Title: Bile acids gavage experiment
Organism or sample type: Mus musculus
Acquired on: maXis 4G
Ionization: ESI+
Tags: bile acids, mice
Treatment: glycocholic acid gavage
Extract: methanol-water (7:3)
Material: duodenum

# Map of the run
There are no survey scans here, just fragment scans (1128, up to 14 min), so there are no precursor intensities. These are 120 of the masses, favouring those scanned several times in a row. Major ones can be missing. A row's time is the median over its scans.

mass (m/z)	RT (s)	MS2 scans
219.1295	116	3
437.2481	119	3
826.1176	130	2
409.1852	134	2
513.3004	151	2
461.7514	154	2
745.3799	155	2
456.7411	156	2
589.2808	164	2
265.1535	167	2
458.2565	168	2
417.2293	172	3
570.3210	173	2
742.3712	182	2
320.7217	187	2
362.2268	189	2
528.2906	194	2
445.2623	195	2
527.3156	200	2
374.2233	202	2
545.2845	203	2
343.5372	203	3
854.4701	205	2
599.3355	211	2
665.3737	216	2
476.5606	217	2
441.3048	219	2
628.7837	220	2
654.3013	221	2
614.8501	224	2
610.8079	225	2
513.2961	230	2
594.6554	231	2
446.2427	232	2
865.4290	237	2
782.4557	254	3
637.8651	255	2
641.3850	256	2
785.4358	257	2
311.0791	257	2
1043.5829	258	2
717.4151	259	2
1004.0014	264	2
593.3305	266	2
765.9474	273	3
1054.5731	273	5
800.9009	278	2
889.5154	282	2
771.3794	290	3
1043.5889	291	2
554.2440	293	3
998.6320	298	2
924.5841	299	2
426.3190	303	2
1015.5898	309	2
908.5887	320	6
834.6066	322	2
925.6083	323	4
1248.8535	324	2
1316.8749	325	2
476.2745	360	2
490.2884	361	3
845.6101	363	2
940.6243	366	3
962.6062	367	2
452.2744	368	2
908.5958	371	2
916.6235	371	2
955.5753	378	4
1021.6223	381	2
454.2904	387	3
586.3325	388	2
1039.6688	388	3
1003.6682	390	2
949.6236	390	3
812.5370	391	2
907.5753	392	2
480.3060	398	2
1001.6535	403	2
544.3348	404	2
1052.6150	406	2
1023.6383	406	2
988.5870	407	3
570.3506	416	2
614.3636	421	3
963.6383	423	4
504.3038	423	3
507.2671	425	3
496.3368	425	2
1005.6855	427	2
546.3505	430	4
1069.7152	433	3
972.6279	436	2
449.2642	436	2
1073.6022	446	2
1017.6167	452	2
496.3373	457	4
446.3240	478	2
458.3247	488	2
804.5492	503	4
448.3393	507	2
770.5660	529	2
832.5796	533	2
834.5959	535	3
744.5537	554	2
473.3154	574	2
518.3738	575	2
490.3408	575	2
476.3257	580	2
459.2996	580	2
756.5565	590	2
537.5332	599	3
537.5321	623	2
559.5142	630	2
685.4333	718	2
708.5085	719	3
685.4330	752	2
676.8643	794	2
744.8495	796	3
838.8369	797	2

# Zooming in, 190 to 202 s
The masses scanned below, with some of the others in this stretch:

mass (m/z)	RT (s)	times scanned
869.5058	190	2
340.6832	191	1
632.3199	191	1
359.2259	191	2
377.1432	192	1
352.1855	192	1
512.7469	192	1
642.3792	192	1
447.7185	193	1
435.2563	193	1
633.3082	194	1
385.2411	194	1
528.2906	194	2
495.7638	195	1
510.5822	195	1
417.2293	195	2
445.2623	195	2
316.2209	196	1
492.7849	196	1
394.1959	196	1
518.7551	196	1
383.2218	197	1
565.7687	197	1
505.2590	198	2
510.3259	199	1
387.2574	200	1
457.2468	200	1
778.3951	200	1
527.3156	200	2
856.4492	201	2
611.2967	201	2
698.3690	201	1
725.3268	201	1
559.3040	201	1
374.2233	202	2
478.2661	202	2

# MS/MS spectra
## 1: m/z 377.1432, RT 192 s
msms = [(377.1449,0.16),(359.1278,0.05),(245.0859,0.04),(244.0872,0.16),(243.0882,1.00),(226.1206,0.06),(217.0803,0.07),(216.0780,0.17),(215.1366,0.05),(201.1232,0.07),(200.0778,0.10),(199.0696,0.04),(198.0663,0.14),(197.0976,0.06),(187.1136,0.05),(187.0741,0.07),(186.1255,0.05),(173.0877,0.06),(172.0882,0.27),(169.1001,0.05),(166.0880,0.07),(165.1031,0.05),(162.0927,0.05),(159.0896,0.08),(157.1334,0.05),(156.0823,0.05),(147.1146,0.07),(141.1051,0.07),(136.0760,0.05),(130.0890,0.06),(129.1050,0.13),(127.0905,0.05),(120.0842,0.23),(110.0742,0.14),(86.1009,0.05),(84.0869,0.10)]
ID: [M+H]+ of C17H20N4O6; best candidate, uncertain: Riboflavin, Cc1cc2nc3c(=O)[nH]c(=O)nc-3n(CC(O)C(O)C(O)CO)c2cc1C. Confidence 0.58. Class: Pteridines and derivatives.
Peaks:
  m/z 377.1449 precursor
  m/z 244.0872 C16H10N3+
  m/z 243.0882 C12H11N4O2+
  m/z 216.0780 C11H10N3O2+
  m/z 201.1232 C9H17N2O3+
  m/z 198.0663 C11H8N3O+
  m/z 197.0976 C14H13O+
  m/z 172.0882 C10H10N3+
  m/z 165.1031 C9H13N2O+
  m/z 162.0927 C10H12NO+
  m/z 156.0823 C11H10N+
  m/z 136.0760 C8H10NO+
Candidates for C17H20N4O6 [M+H]+, with the chance of each:
  Riboflavin, Cc1cc2nc3c(=O)[nH]c(=O)nc-3n(CC(O)C(O)C(O)CO)c2cc1C (0.58)
  Cc1ccc2c(nc3c(=O)[nH]c(=O)nc-3n2CC(O)C(O)C(O)CO)c1C (0.07)
  other (0.35)

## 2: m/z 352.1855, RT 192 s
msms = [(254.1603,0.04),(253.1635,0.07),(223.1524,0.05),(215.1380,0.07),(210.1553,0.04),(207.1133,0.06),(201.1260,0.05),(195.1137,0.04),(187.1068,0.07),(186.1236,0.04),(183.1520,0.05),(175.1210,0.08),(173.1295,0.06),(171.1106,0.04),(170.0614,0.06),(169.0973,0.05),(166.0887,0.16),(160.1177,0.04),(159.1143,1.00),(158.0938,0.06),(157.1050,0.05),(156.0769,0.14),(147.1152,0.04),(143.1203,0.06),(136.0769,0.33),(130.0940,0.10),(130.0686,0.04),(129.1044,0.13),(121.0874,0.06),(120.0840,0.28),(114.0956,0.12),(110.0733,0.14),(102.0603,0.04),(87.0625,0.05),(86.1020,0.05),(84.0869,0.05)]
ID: C17H26N3O5+; most likely C17H25N3O5 as [M+H]+. No structure assigned. This scan alone may not settle the call. Confidence 0.79.
Peaks:
  m/z 207.1133 C11H15N2O2+
  m/z 195.1137 C10H15N2O2+
  m/z 186.1236 C8H16N3O2+
  m/z 173.1295 C8H17N2O2+
  m/z 170.0614 C11H8NO+
  m/z 169.0973 C8H13N2O2+
  m/z 159.1143 C7H15N2O2+
  m/z 158.0938 C6H12N3O2+
  m/z 156.0769 C6H10N3O2+
  m/z 136.0769 C8H10NO+
Candidates for C17H25N3O5 [M+H]+, with the chance of each:
  Ser-Val-Phe, CC(C)C(NC(=O)C(N)CO)C(=O)NC(Cc1ccccc1)C(=O)O (0.21)
  CCCC(NC(=O)C(N)CO)C(=O)NC(Cc1ccccc1)C(=O)O (in silico) (0.03)
  Val-Ser-Phe, CC(C)C(N)C(=O)NC(CO)C(=O)NC(Cc1ccccc1)C(=O)O (0.03)
  other (0.73)

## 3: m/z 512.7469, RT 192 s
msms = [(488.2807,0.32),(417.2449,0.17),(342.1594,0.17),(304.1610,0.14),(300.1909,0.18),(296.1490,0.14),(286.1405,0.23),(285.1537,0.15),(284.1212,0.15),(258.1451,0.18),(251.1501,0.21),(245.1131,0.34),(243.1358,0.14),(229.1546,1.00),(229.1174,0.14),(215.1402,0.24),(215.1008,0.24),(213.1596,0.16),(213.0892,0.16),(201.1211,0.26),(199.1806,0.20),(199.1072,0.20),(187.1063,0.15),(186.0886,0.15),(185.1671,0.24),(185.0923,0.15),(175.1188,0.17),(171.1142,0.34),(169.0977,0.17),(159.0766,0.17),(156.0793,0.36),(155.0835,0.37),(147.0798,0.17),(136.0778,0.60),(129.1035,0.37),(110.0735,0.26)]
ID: Small ions: 169.0977 C8H13N2O2+, 159.0766 C6H11N2O3+. No formula scored well. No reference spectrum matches.

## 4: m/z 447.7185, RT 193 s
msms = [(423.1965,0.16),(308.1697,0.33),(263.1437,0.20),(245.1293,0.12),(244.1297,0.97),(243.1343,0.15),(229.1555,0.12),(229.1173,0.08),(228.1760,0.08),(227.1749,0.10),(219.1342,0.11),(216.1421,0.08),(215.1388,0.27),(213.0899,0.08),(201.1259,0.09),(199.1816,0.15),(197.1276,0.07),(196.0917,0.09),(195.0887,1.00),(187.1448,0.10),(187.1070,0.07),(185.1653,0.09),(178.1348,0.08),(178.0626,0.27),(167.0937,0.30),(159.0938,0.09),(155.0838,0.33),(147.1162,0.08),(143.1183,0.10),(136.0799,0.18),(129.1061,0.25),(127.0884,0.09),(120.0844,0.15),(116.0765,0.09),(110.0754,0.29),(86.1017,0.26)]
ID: Small ions: 167.0937 C7H11N4O+, 143.1183 C7H15N2O+. No formula scored well. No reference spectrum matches.

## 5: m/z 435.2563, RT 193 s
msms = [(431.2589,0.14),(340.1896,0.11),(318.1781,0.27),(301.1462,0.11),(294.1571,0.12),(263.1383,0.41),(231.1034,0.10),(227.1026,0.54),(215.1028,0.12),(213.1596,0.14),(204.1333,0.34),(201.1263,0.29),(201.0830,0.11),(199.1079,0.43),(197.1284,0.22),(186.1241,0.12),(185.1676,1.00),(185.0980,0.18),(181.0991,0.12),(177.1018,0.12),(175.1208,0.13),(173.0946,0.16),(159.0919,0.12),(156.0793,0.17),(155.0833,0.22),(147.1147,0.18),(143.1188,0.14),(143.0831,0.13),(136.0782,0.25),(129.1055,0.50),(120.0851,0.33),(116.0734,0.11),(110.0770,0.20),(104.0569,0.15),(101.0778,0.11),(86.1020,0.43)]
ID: Small ions: 159.0919 C10H11N2+, 143.1188 C7H15N2O+. No formula scored well. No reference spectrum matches.

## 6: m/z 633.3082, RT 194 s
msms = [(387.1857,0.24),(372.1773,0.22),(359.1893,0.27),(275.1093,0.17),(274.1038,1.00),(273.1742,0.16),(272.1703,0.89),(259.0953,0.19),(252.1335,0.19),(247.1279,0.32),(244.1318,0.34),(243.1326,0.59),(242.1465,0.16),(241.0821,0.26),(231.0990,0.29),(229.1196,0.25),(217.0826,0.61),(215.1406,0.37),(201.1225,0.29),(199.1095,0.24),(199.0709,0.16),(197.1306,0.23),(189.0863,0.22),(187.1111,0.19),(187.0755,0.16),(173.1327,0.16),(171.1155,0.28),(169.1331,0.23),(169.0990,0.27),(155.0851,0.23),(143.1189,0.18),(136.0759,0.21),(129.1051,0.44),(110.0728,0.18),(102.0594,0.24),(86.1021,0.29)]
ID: Small ions: 173.1327 C13H17+, 143.1189 C7H15N2O+, 136.0759 C8H10NO+. Possible markers: 136.0759 (tyrosine immonium). No formula scored well. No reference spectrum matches.

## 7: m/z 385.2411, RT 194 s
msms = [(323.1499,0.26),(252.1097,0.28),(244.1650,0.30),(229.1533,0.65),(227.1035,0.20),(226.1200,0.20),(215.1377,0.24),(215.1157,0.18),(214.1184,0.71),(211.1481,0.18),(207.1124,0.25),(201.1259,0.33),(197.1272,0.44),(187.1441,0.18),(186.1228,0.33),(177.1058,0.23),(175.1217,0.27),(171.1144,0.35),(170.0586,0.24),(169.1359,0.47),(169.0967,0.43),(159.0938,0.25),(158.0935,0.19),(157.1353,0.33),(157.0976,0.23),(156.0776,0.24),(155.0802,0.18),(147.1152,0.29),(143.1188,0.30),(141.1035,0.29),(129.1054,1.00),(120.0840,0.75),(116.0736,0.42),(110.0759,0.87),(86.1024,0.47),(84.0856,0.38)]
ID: Small ions: 157.0976 C7H13N2O2+, 156.0776 C6H10N3O2+, 143.1188 C7H15N2O+. No formula scored well. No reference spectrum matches.

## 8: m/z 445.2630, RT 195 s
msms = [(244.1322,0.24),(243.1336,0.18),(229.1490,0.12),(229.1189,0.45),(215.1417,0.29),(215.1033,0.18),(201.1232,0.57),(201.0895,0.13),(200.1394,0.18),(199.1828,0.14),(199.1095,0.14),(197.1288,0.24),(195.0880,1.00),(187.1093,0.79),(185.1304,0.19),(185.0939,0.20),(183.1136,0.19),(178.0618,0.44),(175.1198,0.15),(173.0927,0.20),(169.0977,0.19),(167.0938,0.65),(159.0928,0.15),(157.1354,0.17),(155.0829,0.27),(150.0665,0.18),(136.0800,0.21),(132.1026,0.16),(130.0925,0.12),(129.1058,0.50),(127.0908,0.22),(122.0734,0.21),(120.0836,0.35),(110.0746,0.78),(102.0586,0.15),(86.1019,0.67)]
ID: C20H37N4O7+; most likely C20H36N4O7 as [M+H]+. No structure assigned. This scan alone may not settle the call. Confidence 0.77.
Peaks:
  m/z 229.1189 C10H17N2O4+
  m/z 215.1417 C13H17N3+•
  m/z 215.1033 C9H15N2O4+
  m/z 201.1232 C9H17N2O3+
  m/z 201.0895 C11H11N3O+•
  m/z 200.1394 C9H18N3O2+
  m/z 197.1288 C10H17N2O2+
  m/z 187.1093 C8H15N2O3+
  m/z 183.1136 C9H15N2O2+
  m/z 178.0618 C8H8N3O2+
  m/z 175.1198 C6H15N4O2+
  m/z 173.0927 C7H13N2O3+
  m/z 167.0938 C7H11N4O+
  m/z 159.0928 C10H11N2+
  m/z 155.0829 C7H11N2O2+
  m/z 150.0665 C7H8N3O+
  m/z 132.1026 C6H14NO2+
  m/z 122.0734 C8H10O+•

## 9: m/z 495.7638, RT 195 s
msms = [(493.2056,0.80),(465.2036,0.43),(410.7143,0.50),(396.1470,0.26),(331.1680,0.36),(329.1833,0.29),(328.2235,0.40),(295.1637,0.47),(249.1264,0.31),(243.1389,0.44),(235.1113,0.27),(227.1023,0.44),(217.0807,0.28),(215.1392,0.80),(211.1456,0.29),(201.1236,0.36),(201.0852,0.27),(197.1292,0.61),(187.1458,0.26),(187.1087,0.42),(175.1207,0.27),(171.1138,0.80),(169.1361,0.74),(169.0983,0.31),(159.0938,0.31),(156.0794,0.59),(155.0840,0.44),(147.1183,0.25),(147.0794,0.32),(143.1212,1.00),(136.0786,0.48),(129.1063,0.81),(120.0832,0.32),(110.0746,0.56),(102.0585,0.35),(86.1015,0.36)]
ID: Small ions: 171.1138 C8H15N2O2+, 169.0983 C8H13N2O2+. No formula scored well. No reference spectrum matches.

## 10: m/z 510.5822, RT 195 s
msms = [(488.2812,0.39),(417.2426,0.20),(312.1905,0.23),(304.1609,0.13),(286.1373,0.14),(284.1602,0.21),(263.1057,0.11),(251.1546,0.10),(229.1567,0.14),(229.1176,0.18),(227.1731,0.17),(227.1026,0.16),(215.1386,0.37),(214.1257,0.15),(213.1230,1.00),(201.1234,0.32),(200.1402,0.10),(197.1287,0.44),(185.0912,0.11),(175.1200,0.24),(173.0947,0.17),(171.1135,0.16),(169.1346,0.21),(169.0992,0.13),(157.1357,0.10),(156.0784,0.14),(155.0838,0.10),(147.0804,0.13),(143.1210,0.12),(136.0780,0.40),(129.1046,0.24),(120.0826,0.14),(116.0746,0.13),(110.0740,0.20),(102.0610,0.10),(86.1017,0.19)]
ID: Small ions: 171.1135 C8H15N2O2+, 169.1346 C9H17N2O+. No formula scored well. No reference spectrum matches.

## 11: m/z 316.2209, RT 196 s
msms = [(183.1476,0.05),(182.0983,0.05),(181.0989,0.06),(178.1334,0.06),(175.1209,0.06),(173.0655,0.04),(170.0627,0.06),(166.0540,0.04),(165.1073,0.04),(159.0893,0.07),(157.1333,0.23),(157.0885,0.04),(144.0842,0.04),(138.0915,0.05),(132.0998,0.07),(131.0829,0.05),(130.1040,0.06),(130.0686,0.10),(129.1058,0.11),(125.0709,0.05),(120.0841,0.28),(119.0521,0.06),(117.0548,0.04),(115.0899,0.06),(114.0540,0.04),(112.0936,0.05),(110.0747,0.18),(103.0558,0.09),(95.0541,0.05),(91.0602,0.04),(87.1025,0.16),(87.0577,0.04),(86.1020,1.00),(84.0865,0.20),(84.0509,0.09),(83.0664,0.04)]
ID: Best ion formula, uncertain: C15H30N3O4+. This scan alone may not settle the call. Some main peaks are unassigned, so the spectrum may be mixed.

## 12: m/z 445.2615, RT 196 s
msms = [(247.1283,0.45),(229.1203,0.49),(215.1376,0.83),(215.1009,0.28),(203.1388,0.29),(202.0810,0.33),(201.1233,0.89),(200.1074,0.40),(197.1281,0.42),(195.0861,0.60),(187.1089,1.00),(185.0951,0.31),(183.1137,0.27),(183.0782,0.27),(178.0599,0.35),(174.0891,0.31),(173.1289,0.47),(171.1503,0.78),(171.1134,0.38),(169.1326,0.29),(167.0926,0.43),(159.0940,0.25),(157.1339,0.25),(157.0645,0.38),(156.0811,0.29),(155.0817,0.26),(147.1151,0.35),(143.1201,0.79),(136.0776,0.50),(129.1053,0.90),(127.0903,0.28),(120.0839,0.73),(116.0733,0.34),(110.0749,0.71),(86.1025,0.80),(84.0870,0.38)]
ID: Best ion formula, uncertain: C20H37N4O7+. This scan alone may not settle the call.

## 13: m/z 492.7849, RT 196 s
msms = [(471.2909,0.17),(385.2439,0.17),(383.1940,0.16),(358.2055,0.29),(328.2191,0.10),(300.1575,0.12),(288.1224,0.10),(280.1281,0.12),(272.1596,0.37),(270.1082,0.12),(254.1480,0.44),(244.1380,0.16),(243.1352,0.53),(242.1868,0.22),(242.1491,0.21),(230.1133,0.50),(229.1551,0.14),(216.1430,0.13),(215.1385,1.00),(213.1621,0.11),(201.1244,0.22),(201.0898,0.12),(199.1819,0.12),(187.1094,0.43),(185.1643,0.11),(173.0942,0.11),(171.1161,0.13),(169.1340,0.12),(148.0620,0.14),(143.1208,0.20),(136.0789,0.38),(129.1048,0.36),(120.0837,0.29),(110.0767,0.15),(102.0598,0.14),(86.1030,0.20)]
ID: Small ions: 169.1340 C9H17N2O+, 148.0620 C6H6N5+. No formula scored well. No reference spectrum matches.

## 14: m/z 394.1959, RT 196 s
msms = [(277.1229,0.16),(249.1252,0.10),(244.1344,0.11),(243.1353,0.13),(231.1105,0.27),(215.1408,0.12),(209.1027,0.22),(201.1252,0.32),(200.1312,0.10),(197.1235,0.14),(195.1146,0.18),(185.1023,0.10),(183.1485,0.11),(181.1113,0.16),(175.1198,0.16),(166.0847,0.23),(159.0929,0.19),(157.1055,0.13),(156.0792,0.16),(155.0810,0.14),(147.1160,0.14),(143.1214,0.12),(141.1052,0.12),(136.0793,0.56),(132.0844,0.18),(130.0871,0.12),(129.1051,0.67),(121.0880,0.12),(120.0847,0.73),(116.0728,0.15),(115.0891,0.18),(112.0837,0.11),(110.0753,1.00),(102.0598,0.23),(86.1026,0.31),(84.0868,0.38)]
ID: Ion formula C19H28N3O6+; adduct and structure open. This scan alone may not settle the call. Some main peaks are unassigned, so the spectrum may be mixed.

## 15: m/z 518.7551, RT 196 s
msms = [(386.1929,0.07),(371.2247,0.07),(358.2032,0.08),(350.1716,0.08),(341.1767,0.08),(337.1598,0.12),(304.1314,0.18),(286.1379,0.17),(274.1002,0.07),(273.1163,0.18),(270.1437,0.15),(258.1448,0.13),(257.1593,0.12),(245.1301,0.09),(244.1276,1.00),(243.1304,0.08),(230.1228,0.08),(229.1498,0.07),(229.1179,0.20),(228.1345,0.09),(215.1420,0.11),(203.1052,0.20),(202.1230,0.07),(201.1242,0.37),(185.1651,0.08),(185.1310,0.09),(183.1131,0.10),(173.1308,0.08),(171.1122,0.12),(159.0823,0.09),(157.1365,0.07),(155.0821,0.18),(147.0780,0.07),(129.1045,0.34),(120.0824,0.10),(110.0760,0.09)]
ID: Small ions: 155.0821 C7H11N2O2+. No formula scored well. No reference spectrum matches.

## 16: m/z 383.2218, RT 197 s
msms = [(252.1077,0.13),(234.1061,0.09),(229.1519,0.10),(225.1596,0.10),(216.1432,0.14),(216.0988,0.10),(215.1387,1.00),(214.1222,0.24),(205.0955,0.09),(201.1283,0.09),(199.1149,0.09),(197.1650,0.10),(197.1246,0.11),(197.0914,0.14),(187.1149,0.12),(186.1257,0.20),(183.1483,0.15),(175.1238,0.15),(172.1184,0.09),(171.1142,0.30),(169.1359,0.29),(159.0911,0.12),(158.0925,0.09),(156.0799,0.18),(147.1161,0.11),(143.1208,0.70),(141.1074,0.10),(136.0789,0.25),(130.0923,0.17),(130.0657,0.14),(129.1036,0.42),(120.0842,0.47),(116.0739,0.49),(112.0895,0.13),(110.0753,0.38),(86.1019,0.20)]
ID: Small ions: 158.0925 C6H12N3O2+, 130.0657 C9H8N+. No formula scored well. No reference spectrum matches.

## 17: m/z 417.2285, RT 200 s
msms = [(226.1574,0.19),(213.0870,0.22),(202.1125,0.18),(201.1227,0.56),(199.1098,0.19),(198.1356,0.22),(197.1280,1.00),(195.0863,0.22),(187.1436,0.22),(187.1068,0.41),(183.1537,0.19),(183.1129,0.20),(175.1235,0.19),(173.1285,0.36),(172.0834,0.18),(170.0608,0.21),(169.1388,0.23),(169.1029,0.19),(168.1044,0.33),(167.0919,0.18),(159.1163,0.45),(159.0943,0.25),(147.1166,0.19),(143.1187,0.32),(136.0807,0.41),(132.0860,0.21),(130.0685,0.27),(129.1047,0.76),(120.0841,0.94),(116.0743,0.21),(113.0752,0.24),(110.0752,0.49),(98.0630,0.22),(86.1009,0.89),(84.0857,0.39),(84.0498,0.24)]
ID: Small ions: 143.1187 C7H15N2O+. No formula scored well. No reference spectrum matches.

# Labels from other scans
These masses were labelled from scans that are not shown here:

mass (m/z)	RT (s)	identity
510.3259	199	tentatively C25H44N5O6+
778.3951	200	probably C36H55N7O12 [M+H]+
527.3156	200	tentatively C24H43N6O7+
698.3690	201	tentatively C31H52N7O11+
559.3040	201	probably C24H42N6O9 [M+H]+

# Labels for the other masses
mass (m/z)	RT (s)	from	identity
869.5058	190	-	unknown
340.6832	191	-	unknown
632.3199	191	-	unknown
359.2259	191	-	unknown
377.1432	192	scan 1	tentatively Riboflavin, C17H20N4O6 [M+H]+
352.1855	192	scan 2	probably C17H25N3O5 [M+H]+
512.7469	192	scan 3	unknown
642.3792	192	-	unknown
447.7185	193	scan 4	unknown
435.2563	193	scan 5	unknown
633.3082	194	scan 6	unknown
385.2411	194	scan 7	unknown
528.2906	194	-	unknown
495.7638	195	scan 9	unknown
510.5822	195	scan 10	unknown
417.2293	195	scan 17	unknown
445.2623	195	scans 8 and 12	probably C20H36N4O7 [M+H]+
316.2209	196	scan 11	tentatively C15H30N3O4+ (the spectrum may be mixed)
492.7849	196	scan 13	unknown
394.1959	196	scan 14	probably C19H28N3O6+ (the spectrum may be mixed)
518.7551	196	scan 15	unknown
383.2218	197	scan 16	unknown
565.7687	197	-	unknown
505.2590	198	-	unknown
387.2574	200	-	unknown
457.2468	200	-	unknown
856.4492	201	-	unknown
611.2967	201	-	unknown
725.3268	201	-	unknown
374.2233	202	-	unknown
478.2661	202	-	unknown